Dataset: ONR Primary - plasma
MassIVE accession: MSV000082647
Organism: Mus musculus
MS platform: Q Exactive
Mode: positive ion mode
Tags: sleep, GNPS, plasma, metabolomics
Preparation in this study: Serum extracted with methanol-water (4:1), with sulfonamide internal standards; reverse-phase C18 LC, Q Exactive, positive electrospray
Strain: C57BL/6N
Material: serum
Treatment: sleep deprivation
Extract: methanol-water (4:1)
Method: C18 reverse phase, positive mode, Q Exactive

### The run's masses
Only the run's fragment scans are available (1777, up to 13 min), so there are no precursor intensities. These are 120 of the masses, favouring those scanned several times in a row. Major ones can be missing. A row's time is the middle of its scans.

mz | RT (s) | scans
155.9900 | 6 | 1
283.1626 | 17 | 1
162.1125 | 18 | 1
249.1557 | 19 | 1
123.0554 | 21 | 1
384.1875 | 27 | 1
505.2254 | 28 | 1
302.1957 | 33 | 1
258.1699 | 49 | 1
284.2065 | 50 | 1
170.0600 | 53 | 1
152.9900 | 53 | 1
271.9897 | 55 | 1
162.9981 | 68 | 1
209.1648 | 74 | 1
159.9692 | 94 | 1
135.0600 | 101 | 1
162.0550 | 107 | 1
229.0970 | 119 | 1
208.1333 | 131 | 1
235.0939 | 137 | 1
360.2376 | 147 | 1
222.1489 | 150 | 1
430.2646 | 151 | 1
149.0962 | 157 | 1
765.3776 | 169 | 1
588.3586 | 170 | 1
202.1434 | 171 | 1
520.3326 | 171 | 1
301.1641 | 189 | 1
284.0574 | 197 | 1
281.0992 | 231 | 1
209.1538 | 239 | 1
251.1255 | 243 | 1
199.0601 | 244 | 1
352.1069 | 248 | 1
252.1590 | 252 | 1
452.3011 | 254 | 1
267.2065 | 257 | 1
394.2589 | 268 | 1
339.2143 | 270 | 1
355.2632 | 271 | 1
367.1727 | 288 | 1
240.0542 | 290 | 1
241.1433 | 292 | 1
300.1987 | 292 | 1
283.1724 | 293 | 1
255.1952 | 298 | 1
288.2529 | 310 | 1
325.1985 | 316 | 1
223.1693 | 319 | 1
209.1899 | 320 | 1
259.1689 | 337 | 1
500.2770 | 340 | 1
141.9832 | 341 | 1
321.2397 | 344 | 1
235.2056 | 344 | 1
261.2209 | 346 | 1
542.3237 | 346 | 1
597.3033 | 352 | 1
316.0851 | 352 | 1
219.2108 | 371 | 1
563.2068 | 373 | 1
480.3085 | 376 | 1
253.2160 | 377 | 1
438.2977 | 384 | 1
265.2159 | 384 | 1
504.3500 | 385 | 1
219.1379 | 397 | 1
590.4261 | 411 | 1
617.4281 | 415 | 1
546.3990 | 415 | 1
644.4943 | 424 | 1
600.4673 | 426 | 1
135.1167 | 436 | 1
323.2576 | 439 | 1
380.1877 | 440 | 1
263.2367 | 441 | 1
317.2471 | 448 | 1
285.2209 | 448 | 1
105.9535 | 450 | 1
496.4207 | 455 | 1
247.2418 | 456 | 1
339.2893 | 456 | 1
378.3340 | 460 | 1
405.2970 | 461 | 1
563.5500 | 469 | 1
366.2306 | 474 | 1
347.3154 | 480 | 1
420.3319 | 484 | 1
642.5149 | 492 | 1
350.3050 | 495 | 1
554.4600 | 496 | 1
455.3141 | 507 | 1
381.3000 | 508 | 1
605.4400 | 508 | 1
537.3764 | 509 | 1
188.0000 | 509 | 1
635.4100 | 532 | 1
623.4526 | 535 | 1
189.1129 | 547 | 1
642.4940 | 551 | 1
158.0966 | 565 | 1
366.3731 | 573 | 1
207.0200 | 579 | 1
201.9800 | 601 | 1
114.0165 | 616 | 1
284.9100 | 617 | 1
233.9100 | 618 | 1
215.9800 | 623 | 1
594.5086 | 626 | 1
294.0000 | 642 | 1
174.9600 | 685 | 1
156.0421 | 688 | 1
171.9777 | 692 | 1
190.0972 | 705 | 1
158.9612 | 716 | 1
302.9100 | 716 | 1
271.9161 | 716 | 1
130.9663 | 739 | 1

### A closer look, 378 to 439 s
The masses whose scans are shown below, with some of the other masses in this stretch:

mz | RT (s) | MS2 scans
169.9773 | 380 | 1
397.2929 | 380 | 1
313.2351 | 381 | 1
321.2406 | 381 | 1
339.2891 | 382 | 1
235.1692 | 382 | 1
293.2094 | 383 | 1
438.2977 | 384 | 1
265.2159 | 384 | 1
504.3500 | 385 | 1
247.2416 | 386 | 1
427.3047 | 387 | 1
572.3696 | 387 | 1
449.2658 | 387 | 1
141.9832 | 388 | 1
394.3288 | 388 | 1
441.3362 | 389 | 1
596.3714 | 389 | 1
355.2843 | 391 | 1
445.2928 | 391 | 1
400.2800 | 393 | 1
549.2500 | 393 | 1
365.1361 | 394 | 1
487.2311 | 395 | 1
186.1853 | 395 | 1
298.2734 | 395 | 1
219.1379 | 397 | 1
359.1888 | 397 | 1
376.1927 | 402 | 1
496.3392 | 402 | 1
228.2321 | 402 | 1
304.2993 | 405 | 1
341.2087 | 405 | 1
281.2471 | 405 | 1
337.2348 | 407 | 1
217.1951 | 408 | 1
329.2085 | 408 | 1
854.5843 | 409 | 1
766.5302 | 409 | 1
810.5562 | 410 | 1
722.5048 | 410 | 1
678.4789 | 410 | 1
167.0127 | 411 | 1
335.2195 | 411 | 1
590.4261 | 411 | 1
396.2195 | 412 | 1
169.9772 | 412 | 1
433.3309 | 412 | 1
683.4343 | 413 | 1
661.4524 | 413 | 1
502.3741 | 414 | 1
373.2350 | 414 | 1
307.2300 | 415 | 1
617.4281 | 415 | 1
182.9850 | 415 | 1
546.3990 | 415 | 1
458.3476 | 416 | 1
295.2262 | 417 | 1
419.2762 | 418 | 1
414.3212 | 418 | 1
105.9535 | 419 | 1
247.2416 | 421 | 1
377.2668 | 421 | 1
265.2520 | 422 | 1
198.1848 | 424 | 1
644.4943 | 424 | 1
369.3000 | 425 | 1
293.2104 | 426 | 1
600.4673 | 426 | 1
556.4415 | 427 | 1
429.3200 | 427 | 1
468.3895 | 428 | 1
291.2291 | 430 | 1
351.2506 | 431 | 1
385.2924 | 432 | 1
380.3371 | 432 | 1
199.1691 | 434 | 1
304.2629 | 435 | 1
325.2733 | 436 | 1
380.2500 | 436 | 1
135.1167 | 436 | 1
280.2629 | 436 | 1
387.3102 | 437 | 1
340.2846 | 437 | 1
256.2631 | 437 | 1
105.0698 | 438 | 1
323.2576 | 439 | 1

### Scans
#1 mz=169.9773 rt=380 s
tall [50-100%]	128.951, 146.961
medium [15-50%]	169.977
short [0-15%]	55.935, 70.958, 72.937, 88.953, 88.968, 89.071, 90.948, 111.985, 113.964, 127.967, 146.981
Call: Reads as inorganic or metal-containing ion. (p = 0.80)

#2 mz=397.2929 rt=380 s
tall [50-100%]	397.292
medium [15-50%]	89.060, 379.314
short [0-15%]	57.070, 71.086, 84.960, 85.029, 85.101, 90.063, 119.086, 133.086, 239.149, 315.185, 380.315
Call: Small ions: 133.086 C6H13O3+, 119.086 C9H11+, 89.060 C4H9O2+, 85.101 C6H13+, 85.029 C4H5O2+, 71.086 C5H11+, 57.070 C4H9+. Often a marker: 133.086 (polyethylene glycol unit), 89.060 (polyethylene glycol unit); isomers are possible. No formula scored well. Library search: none.

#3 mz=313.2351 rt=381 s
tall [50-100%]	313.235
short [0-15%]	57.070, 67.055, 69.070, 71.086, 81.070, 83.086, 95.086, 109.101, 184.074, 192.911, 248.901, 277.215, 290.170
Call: Neutral losses: 2 H2O to 277.215. Small ions: 109.101 C8H13+, 95.086 C7H11+, 83.086 C6H11+, 81.070 C6H9+, 71.086 C5H11+, 69.070 C5H9+, 67.055 C5H7+, 57.070 C4H9+. No formula scored well. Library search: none.

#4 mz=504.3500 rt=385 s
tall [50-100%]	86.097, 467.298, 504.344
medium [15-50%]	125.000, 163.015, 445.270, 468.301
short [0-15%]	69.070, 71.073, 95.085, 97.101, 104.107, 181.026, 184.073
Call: Small ions: 104.107 C5H14NO+, 97.101 C7H13+, 95.085 C7H11+, 86.097 C5H12N+, 69.070 C5H9+. No formula scored well. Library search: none.

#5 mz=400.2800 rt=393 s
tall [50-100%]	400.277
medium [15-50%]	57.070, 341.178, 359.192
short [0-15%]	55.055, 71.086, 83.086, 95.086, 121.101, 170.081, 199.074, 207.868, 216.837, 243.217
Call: Small ions: 121.101 C9H13+, 95.086 C7H11+, 83.086 C6H11+, 71.086 C5H11+, 57.070 C4H9+, 55.055 C4H7+. No formula scored well. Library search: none.

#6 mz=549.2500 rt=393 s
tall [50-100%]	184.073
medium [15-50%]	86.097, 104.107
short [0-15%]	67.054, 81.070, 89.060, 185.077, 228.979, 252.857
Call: Small ions: 104.107 C5H14NO+, 89.060 C4H9O2+, 86.097 C5H12N+. Often a marker: 104.107 (choline); isomers are possible. No formula scored well. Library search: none.

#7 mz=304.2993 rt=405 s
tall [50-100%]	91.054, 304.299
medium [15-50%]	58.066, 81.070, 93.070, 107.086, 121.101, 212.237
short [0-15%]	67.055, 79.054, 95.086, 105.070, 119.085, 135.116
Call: Tentative formulas, best first: C21H38N+, score 0.88. If C21H38N+: fragment formulas: 212.237 C14H30N+, 135.116 C10H15+, 121.101 C9H13+, 119.085 C9H11+, 107.086 C8H11+, 105.070 C8H9+, 95.086 C7H11+, 93.070 C7H9+, 91.054 C7H7+, 81.070 C6H9+, 79.054 C6H7+, 67.055 C5H7+, 58.066 C3H8N+. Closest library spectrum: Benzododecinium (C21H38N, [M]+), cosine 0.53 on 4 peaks; too weak to name it.

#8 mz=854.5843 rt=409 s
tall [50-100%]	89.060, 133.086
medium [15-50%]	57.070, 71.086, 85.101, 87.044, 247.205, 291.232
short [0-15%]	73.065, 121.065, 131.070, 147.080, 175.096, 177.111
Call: [M+NH4]+ of C43H80O15; a weak lead is CCCCCCCCCc1ccc(OCCOCCOCCOCCOCCOCCOCCOCCOCCOCCOCCOCCOCCOCCO)cc1 or something close to it. (p = 0.52). Class: Phenol ethers.
Fragment ions: 291.232 C19H31O2+; 247.205 C17H27O+; 177.111 C8H17O4+; 175.096 C8H15O4+; 147.080 C10H11O+; 133.086 C6H13O3+; 131.070 C6H11O3+; 121.065 C8H9O+; 89.060 C4H9O2+; 87.044 C4H7O2+; 85.101 C6H13+; 71.086 C5H11+; 57.070 C4H9+
Chance of each structure for C43H80O15 [M+NH4]+: CCCCCCCCCc1ccc(OCCOCCOCCOCCOCCOCCOCCOCCOCCOCCOCCOCCOCCOCCO)cc1 (33%); CCC(C)CCC(CC)c1ccc(OCCOCCOCCOCCOCCOCCOCCOCCOCCOCCOCCOCCOCCOCCO)cc1 (6%); CCCCCCC(C)(C)c1ccc(OCCOCCOCCOCCOCCOCCOCCOCCOCCOCCOCCOCCOCCOCCO)cc1 (4%); something else (57%)

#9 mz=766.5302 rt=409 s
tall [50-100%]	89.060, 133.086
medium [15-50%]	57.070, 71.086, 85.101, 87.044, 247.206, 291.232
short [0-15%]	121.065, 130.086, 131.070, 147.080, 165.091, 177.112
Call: [M+NH4]+ of C39H72O13; a weak lead is CCCCCCCCCc1ccc(OCCOCCOCCOCCOCCOCCOCCOCCOCCOCCOCCOCCO)cc1 or something close to it. (p = 0.52).
Fragment ions: 291.232 C19H31O2+; 247.206 C17H27O+; 177.112 C8H17O4+; 165.091 C10H13O2+; 147.080 C10H11O+; 133.086 C6H13O3+; 131.070 C6H11O3+; 121.065 C8H9O+; 89.060 C4H9O2+; 87.044 C4H7O2+; 85.101 C6H13+; 71.086 C5H11+; 57.070 C4H9+
Chance of each structure for C39H72O13 [M+NH4]+: CCCCCCCCCc1ccc(OCCOCCOCCOCCOCCOCCOCCOCCOCCOCCOCCOCCO)cc1 (33%); CCCCCCC(C)(C)c1ccc(OCCOCCOCCOCCOCCOCCOCCOCCOCCOCCOCCOCCO)cc1 (4%); something else (63%)

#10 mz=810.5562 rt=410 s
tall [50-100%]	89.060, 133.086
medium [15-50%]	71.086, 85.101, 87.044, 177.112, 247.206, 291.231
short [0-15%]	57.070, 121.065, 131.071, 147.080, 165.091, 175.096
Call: [M+NH4]+ of C41H76O14; a weak lead is CCCCCCCCCc1ccc(OCCOCCOCCOCCOCCOCCOCCOCCOCCOCCOCCOCCOCCO)cc1 or something close to it. (p = 0.52).
Fragment ions: 291.231 C19H31O2+; 247.206 C17H27O+; 177.112 C8H17O4+; 165.091 C10H13O2+; 147.080 C10H11O+; 133.086 C6H13O3+; 131.071 C6H11O3+; 121.065 C8H9O+; 89.060 C4H9O2+; 87.044 C4H7O2+; 85.101 C6H13+; 71.086 C5H11+; 57.070 C4H9+
Chance of each structure for C41H76O14 [M+NH4]+: CCCCCCCCCc1ccc(OCCOCCOCCOCCOCCOCCOCCOCCOCCOCCOCCOCCOCCO)cc1 (23%); CCCCCCC(C)(C)c1ccc(OCCOCCOCCOCCOCCOCCOCCOCCOCCOCCOCCOCCOCCO)cc1 (5%); CCC(C)CCC(CC)c1ccc(OCCOCCOCCOCCOCCOCCOCCOCCOCCOCCOCCOCCOCCO)cc1 (5%); CCCCCC(C)(CC)c1ccc(OCCOCCOCCOCCOCCOCCOCCOCCOCCOCCOCCOCCOCCO)cc1 (3%); something else (64%)

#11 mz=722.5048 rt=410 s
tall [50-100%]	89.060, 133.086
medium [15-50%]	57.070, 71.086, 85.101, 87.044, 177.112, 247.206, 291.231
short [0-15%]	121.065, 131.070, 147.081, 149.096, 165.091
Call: [M+NH4]+ of C37H68O12; a weak lead is CCCCCCCCCc1ccc(OCCOCCOCCOCCOCCOCCOCCOCCOCCOCCOCCO)cc1 or something close to it. (p = 0.53). Class: Phenol ethers.
Fragment ions: 291.231 C19H31O2+; 247.206 C17H27O+; 177.112 C8H17O4+; 165.091 C10H13O2+; 149.096 C10H13O+; 147.081 C10H11O+; 133.086 C6H13O3+; 131.070 C6H11O3+; 121.065 C8H9O+; 89.060 C4H9O2+; 87.044 C4H7O2+; 85.101 C6H13+; 71.086 C5H11+; 57.070 C4H9+
Chance of each structure for C37H68O12 [M+NH4]+: CCCCCCCCCc1ccc(OCCOCCOCCOCCOCCOCCOCCOCCOCCOCCOCCO)cc1 (37%); CCCCCCC(C)(C)c1ccc(OCCOCCOCCOCCOCCOCCOCCOCCOCCOCCOCCO)cc1 (11%); CCC(C)CCC(CC)c1ccc(OCCOCCOCCOCCOCCOCCOCCOCCOCCOCCOCCO)cc1 (6%); something else (46%)

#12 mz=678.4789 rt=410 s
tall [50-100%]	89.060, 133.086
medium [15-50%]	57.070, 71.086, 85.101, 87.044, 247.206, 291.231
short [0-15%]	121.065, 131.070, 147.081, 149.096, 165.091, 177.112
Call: C35H68NO11+; most likely C35H64O11 as [M+NH4]+. No structure assigned. (p = 0.99). Class: Phenol ethers.
Fragment ions: 291.231 C19H31O2+; 247.206 C17H27O+; 177.112 C8H17O4+; 165.091 C10H13O2+; 149.096 C10H13O+; 147.081 C10H11O+; 133.086 C6H13O3+; 131.070 C6H11O3+; 121.065 C8H9O+; 89.060 C4H9O2+; 87.044 C4H7O2+; 85.101 C6H13+; 71.086 C5H11+; 57.070 C4H9+
Chance of each structure for C35H64O11 [M+NH4]+: CCCCCCCCCc1ccc(OCCOCCOCCOCCOCCOCCOCCOCCOCCOCCO)cc1 (29%); CCCCCCC(C)(C)c1ccc(OCCOCCOCCOCCOCCOCCOCCOCCOCCOCCO)cc1 (14%); CC(C)C(C)CC(C)(C)c1ccc(OCCOCCOCCOCCOCCOCCOCCOCCOCCOCCO)cc1 (6%); CC(C)CCCCCCc1ccc(OCCOCCOCCOCCOCCOCCOCCOCCOCCOCCO)cc1 (3%); something else (48%)

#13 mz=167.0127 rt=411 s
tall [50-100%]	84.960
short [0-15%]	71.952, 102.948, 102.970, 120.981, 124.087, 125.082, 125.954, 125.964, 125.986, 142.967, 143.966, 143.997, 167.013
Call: Reads as inorganic or metal-containing ion. (p = 0.80)

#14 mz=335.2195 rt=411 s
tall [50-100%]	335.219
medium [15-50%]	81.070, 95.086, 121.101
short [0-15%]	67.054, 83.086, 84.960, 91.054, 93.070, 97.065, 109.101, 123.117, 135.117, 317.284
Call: C18H32NaO4+; most likely C18H32O4 as [M+Na]+. No structure assigned. (p = 0.82).
Fragment ions: 335.219 precursor; 135.117 C10H15+; 123.117 C9H15+; 121.101 C9H13+; 109.101 C8H13+; 97.065 C6H9O+; 95.086 C7H11+; 93.070 C7H9+; 91.054 C7H7+; 83.086 C6H11+; 81.070 C6H9+; 67.054 C5H7+

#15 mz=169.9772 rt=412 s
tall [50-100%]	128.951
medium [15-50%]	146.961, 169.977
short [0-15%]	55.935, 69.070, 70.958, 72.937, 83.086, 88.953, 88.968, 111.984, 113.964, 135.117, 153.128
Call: Reads as inorganic or metal-containing ion. (p = 0.80)

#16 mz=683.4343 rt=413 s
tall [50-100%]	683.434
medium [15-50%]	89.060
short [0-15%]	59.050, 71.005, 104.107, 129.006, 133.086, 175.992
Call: Elutes with scan 12, and together they fit one molecule, C35H64O11, as [M+NH4]+ there and [M+Na]+ here. [M+Na]+ of C35H64O11; a weak lead is CCCCCCCCCc1ccc(OCCOCCOCCOCCOCCOCCOCCOCCOCCOCCO)cc1 or something close to it. (p = 0.52). Class: Phenol ethers. This ion alone may not settle the call.
Fragment ions: 683.434 precursor; 133.086 C6H13O3+; 89.060 C4H9O2+; 59.050 C3H7O+

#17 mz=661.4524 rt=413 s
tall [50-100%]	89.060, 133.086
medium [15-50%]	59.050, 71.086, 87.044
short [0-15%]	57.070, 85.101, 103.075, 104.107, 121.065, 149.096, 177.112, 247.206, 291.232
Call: Comes out with scan 16, and the two masses fit one molecule, C35H64O11, as [M+Na]+ there and [M+H]+ here. [M+H]+ of C35H64O11; a weak lead is CCCCCCCCCc1ccc(OCCOCCOCCOCCOCCOCCOCCOCCOCCOCCO)cc1 or something close to it. (p = 0.52). Class: Phenol ethers.
Fragment ions: 291.232 C19H31O2+; 247.206 C17H27O+; 177.112 C8H17O4+; 149.096 C10H13O+; 133.086 C6H13O3+; 121.065 C8H9O+; 103.075 C5H11O2+; 89.060 C4H9O2+; 87.044 C4H7O2+; 85.101 C6H13+; 71.086 C5H11+; 59.050 C3H7O+; 57.070 C4H9+
Chance of each structure for C35H64O11 [M+H]+: CCCCCCCCCc1ccc(OCCOCCOCCOCCOCCOCCOCCOCCOCCOCCO)cc1 (33%); CC(C)CC(C)CC(C)c1ccc(OCCOCCOCCOCCOCCOCCOCCOCCOCCOCCO)cc1 (8%); CC(C)C(C)CC(C)(C)c1ccc(OCCOCCOCCOCCOCCOCCOCCOCCOCCOCCO)cc1 (6%); CCCCCCC(C)(C)c1ccc(OCCOCCOCCOCCOCCOCCOCCOCCOCCOCCO)cc1 (4%); CCCCCCCCCc1ccccc1OCCOCCOCCOCCOCCOCCOCCOCCOCCOCCO (3%); something else (46%)

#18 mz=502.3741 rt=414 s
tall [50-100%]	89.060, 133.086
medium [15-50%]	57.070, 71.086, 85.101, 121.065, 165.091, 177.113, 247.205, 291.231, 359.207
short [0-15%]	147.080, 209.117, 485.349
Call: C27H52NO7+; most likely C27H48O7 as [M+NH4]+. No structure assigned. (p = 0.98). Class: Benzene and substituted derivatives.
Fragment ions: 485.349 C27H49O7+ loss of NH3; 359.207 C18H31O7+; 247.205 C17H27O+; 209.117 C12H17O3+; 165.091 C10H13O2+; 147.080 C10H11O+; 121.065 C8H9O+; 85.101 C6H13+; 71.086 C5H11+; 57.070 C4H9+
Chance of each structure for C27H48O7 [M+NH4]+: CCCCCCC(C)(C)c1ccc(OCCOCCOCCOCCOCCOCCO)cc1 (21%); CCCCCCCCCc1ccc(OCCOCCOCCOCCOCCOCCO)cc1 (14%); something else (65%)

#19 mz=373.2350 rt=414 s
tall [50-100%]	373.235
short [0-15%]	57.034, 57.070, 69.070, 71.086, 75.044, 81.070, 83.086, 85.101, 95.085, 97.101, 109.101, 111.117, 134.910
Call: Small ions: 111.117 C8H15+, 109.101 C8H13+, 97.101 C7H13+, 95.085 C7H11+, 85.101 C6H13+, 83.086 C6H11+, 81.070 C6H9+, 75.044 C3H7O2+, 71.086 C5H11+, 69.070 C5H9+, 57.070 C4H9+, 57.034 C3H5O+. Tentative formulas, best first: C21H34NaO4+, score 0.17. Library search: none.

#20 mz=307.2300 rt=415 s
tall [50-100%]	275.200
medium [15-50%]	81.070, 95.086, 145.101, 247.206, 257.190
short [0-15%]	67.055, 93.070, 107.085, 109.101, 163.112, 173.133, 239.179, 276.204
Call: Small ions: 107.085 C8H11+, 95.086 C7H11+, 93.070 C7H9+, 81.070 C6H9+, 67.055 C5H7+. No formula scored well. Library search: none.

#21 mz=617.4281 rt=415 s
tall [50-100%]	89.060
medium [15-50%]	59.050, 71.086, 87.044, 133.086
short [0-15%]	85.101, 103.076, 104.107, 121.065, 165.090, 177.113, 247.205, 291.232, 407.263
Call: Small ions: 133.086 C6H13O3+, 104.107 C5H14NO+, 103.076 C5H11O2+, 89.060 C4H9O2+, 87.044 C4H7O2+, 85.101 C6H13+, 71.086 C5H11+, 59.050 C3H7O+. Often a marker: 133.086 (polyethylene glycol unit), 89.060 (polyethylene glycol unit); isomers are possible. Tentative formulas, best first: C32H62N2O7P+, score 0.13. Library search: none.

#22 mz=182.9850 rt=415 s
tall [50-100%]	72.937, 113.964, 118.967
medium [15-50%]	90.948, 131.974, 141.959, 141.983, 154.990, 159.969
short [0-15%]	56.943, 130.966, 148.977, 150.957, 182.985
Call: Reads as inorganic or metal-containing ion. (p = 0.80)

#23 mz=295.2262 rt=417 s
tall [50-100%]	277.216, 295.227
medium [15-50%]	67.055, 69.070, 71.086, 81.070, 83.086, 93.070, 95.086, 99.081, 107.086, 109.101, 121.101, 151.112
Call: C18H31O3+; most likely C18H30O3 as [M+H]+. No structure assigned. (p = 0.96). Class: Fatty Acyls.
Fragment ions: 295.227 precursor; 277.216 C18H29O2+ loss of H2O; 151.112 C10H15O+; 121.101 C9H13+; 109.101 C8H13+; 107.086 C8H11+; 99.081 C6H11O+; 95.086 C7H11+; 93.070 C7H9+; 83.086 C6H11+; 81.070 C6H9+; 71.086 C5H11+; 69.070 C5H9+; 67.055 C5H7+

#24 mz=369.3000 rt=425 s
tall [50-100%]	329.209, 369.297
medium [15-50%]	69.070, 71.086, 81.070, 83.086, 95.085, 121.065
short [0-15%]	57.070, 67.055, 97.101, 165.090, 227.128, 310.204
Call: Small ions: 121.065 C8H9O+, 97.101 C7H13+, 95.085 C7H11+, 83.086 C6H11+, 81.070 C6H9+, 71.086 C5H11+, 69.070 C5H9+, 67.055 C5H7+, 57.070 C4H9+. No formula scored well. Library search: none.

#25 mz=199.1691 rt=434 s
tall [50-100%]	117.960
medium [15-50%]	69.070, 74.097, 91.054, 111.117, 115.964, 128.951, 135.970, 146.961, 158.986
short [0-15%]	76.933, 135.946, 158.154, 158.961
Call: C12H23O2+; most likely C12H22O2 as [M+H]+. No structure assigned. Much of the strong signal is not assigned to this ion.

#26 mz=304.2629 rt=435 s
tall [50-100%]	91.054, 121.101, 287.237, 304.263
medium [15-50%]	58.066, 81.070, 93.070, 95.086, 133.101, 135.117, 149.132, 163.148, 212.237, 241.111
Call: The ion is C20H34NO+. This scan alone may not settle the call. (p = 0.94).
Fragment ions: 304.263 precursor; 287.237 C20H31O+ loss of NH3; 212.237 C14H30N+ loss of C6H4O; 163.148 C12H19+; 149.132 C11H17+; 135.117 C10H15+; 133.101 C10H13+; 121.101 C9H13+; 95.086 C7H11+; 93.070 C7H9+; 91.054 C7H7+; 81.070 C6H9+; 58.066 C3H8N+

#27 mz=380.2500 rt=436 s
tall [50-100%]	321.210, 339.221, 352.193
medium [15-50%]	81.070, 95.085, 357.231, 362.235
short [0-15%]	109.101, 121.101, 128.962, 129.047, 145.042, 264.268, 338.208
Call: Small ions: 121.101 C9H13+, 109.101 C8H13+, 95.085 C7H11+, 81.070 C6H9+. No formula scored well. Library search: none.

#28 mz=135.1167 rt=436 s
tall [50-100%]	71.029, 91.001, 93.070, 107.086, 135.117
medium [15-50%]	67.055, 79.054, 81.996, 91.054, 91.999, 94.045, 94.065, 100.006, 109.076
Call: The ion is C10H15+.

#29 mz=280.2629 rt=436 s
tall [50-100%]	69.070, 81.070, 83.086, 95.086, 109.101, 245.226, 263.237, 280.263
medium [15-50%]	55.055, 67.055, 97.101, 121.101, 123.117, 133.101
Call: The ion is C18H34NO+. (p = 1.00). Class: Fatty Acyls.
Fragment ions: 280.263 precursor; 263.237 C18H31O+ loss of NH3; 245.226 C18H29+ loss of H2O + NH3; 133.101 C10H13+; 123.117 C9H15+; 121.101 C9H13+; 109.101 C8H13+; 97.101 C7H13+; 95.086 C7H11+; 83.086 C6H11+; 81.070 C6H9+; 69.070 C5H9+; 67.055 C5H7+; 55.055 C4H7+

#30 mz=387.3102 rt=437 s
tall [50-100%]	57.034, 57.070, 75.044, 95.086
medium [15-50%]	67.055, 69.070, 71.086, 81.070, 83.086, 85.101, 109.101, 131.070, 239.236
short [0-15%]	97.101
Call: C22H43O5+; most likely C22H42O5 as [M+H]+. No structure assigned. (p = 0.85). Class: Glycerolipids.
Fragment ions: 239.236 C16H31O+; 131.070 C6H11O3+; 109.101 C8H13+; 97.101 C7H13+; 95.086 C7H11+; 85.101 C6H13+; 83.086 C6H11+; 81.070 C6H9+; 75.044 C3H7O2+; 71.086 C5H11+; 69.070 C5H9+; 67.055 C5H7+; 57.070 C4H9+; 57.034 C3H5O+

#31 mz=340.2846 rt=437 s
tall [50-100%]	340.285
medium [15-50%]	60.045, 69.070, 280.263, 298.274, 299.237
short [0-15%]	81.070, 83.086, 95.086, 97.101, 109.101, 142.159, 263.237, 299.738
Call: C20H38NO3+; most likely C20H37NO3 as [M+H]+. No structure assigned. (p = 0.78). Class: Fatty Acyls.
Fragment ions: 340.285 precursor; 298.274 C18H36NO2+ loss of C2H2O; 280.263 C18H34NO+ loss of C2H4O2; 263.237 C18H31O+ loss of C2H7NO2; 142.159 C9H20N+; 109.101 C8H13+; 97.101 C7H13+; 95.086 C7H11+; 83.086 C6H11+; 81.070 C6H9+; 69.070 C5H9+; 60.045 C2H6NO+

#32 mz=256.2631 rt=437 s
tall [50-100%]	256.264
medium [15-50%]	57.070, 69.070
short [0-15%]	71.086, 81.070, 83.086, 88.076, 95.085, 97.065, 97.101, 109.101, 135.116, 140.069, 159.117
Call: C16H34NO+; most likely C16H33NO as [M+H]+. No structure assigned. (p = 0.88).
Fragment ions: 256.264 precursor; 135.116 C10H15+; 109.101 C8H13+; 97.101 C7H13+; 97.065 C6H9O+; 95.085 C7H11+; 88.076 C4H10NO+; 83.086 C6H11+; 81.070 C6H9+; 71.086 C5H11+; 69.070 C5H9+; 57.070 C4H9+
Chance of each structure for C16H33NO [M+H]+: Palmitamide, CCCCCCCCCCCCCCCC(N)=O (24%); something else (76%)

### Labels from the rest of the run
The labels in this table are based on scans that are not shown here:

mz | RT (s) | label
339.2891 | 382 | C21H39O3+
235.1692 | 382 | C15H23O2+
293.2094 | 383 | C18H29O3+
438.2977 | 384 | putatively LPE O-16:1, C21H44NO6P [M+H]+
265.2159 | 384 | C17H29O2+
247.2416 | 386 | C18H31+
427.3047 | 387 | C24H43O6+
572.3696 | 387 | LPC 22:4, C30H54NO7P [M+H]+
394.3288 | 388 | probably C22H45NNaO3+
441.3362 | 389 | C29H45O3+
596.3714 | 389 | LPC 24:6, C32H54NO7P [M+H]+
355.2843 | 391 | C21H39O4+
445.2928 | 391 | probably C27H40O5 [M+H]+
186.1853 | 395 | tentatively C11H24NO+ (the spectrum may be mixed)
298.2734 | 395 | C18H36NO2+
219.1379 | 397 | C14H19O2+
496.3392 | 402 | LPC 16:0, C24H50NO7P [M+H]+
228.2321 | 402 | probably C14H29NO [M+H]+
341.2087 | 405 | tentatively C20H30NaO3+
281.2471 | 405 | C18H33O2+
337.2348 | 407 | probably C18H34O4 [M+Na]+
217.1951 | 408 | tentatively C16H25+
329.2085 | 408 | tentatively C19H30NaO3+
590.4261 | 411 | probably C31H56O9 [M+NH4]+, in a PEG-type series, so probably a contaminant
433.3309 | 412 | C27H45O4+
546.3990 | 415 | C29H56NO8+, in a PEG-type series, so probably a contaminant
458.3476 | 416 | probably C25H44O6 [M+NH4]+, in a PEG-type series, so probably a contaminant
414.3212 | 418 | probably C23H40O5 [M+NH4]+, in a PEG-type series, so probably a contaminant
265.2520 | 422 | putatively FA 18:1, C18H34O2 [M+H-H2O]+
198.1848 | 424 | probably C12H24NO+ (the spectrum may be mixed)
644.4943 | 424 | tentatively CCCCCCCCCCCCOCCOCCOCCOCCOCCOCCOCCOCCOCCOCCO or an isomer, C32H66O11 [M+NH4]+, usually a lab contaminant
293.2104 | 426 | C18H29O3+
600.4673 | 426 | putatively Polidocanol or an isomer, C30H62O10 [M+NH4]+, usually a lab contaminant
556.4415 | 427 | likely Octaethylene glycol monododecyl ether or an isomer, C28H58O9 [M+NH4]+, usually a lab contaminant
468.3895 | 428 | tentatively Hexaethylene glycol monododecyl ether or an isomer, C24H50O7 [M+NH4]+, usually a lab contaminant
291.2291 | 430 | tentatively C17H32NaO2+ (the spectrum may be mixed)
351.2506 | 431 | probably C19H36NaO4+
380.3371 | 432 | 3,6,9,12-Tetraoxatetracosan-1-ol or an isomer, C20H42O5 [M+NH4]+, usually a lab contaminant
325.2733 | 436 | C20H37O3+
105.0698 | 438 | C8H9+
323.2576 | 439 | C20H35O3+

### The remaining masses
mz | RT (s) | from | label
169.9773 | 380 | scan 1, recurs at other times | probably an inorganic or metal-containing ion (perhaps background, or a peak's tail)
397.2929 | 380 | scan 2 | no label
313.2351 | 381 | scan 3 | no label
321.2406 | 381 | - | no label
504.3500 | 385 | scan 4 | no label
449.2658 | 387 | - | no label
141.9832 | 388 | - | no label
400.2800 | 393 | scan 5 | no label
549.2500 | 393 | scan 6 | no label
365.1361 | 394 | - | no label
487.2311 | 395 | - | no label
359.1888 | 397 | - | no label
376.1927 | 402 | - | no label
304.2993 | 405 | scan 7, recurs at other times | no label (perhaps background, or a peak's tail)
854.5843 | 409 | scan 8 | tentatively CCCCCCCCCc1ccc(OCCOCCOCCOCCOCCOCCOCCOCCOCCOCCOCCOCCOCCOCCO)cc1 or an isomer, C43H80O15 [M+NH4]+, usually a lab contaminant
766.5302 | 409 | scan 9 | tentatively CCCCCCCCCc1ccc(OCCOCCOCCOCCOCCOCCOCCOCCOCCOCCOCCOCCO)cc1 or an isomer, C39H72O13 [M+NH4]+, usually a lab contaminant
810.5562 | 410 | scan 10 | tentatively CCCCCCCCCc1ccc(OCCOCCOCCOCCOCCOCCOCCOCCOCCOCCOCCOCCOCCO)cc1 or an isomer, C41H76O14 [M+NH4]+, usually a lab contaminant
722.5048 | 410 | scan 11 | tentatively CCCCCCCCCc1ccc(OCCOCCOCCOCCOCCOCCOCCOCCOCCOCCOCCO)cc1 or an isomer, C37H68O12 [M+NH4]+, usually a lab contaminant
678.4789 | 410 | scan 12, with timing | probably [M+NH4]+ of the molecule that gives 661.4524 (C35H64O11), usually a lab contaminant
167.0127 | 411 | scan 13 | probably an inorganic or metal-containing ion
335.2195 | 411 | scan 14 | probably C18H32O4 [M+Na]+
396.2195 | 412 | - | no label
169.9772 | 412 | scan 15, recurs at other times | probably an inorganic or metal-containing ion (perhaps background, or a peak's tail)
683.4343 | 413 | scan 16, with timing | probably [M+Na]+ of the molecule that gives 661.4524 (C35H64O11), usually a lab contaminant
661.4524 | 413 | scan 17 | tentatively CCCCCCCCCc1ccc(OCCOCCOCCOCCOCCOCCOCCOCCOCCOCCO)cc1 or an isomer, C35H64O11 [M+H]+, usually a lab contaminant
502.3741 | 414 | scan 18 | probably C27H48O7 [M+NH4]+, in a PEG-type series, so probably a contaminant
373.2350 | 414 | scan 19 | no label
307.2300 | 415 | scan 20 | no label
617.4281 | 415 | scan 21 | no label
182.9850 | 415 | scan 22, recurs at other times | probably an inorganic or metal-containing ion (perhaps background, or a peak's tail)
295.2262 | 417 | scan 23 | probably C18H30O3 [M+H]+
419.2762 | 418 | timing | probably [M+Na]+ of the molecule that gives 414.3212 (C23H40O5), in a PEG-type series, so probably a contaminant
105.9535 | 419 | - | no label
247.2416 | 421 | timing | probably [M+H-2H2O]+ of the molecule that gives 265.2520 (putatively FA 18:1)
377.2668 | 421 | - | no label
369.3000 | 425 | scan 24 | no label
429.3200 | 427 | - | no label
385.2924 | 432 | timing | probably [M+Na]+ of the molecule that gives 380.3371 (3,6,9,12-Tetraoxatetracosan-1-ol or an isomer), usually a lab contaminant
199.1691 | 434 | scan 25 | probably C12H22O2 [M+H]+ (the spectrum may be mixed)
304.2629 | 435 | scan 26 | probably C20H34NO+
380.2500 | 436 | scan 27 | no label
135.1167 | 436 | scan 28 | probably C10H15+
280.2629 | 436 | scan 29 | C18H34NO+
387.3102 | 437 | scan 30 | probably C22H42O5 [M+H]+
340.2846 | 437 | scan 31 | probably C20H37NO3 [M+H]+
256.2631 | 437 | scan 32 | probably C16H33NO [M+H]+

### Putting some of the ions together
- At 413 s, 3 masses probably come from one molecule, tentatively CCCCCCCCCc1ccc(OCCOCCOCCOCCOCCOCCOCCOCCOCCOCCO)cc1 or an isomer (C35H64O11), usually a lab contaminant: 661.4524 [M+H]+, 683.4343 [M+Na]+ and 678.4789 [M+NH4]+.
- At 418 s, 2 masses probably come from one molecule, C23H40O5, in a PEG-type series, so probably a contaminant: 414.3212 [M+NH4]+ and 419.2762 [M+Na]+.
- At 422 s, 2 masses probably come from one molecule, putatively FA 18:1 (C18H34O2): 265.2520 [M+H-H2O]+ and 247.2416 [M+H-2H2O]+.
- At 432 s, 2 masses probably come from one molecule, 3,6,9,12-Tetraoxatetracosan-1-ol or an isomer (C20H42O5), usually a lab contaminant: 380.3371 [M+NH4]+ and 385.2924 [M+Na]+.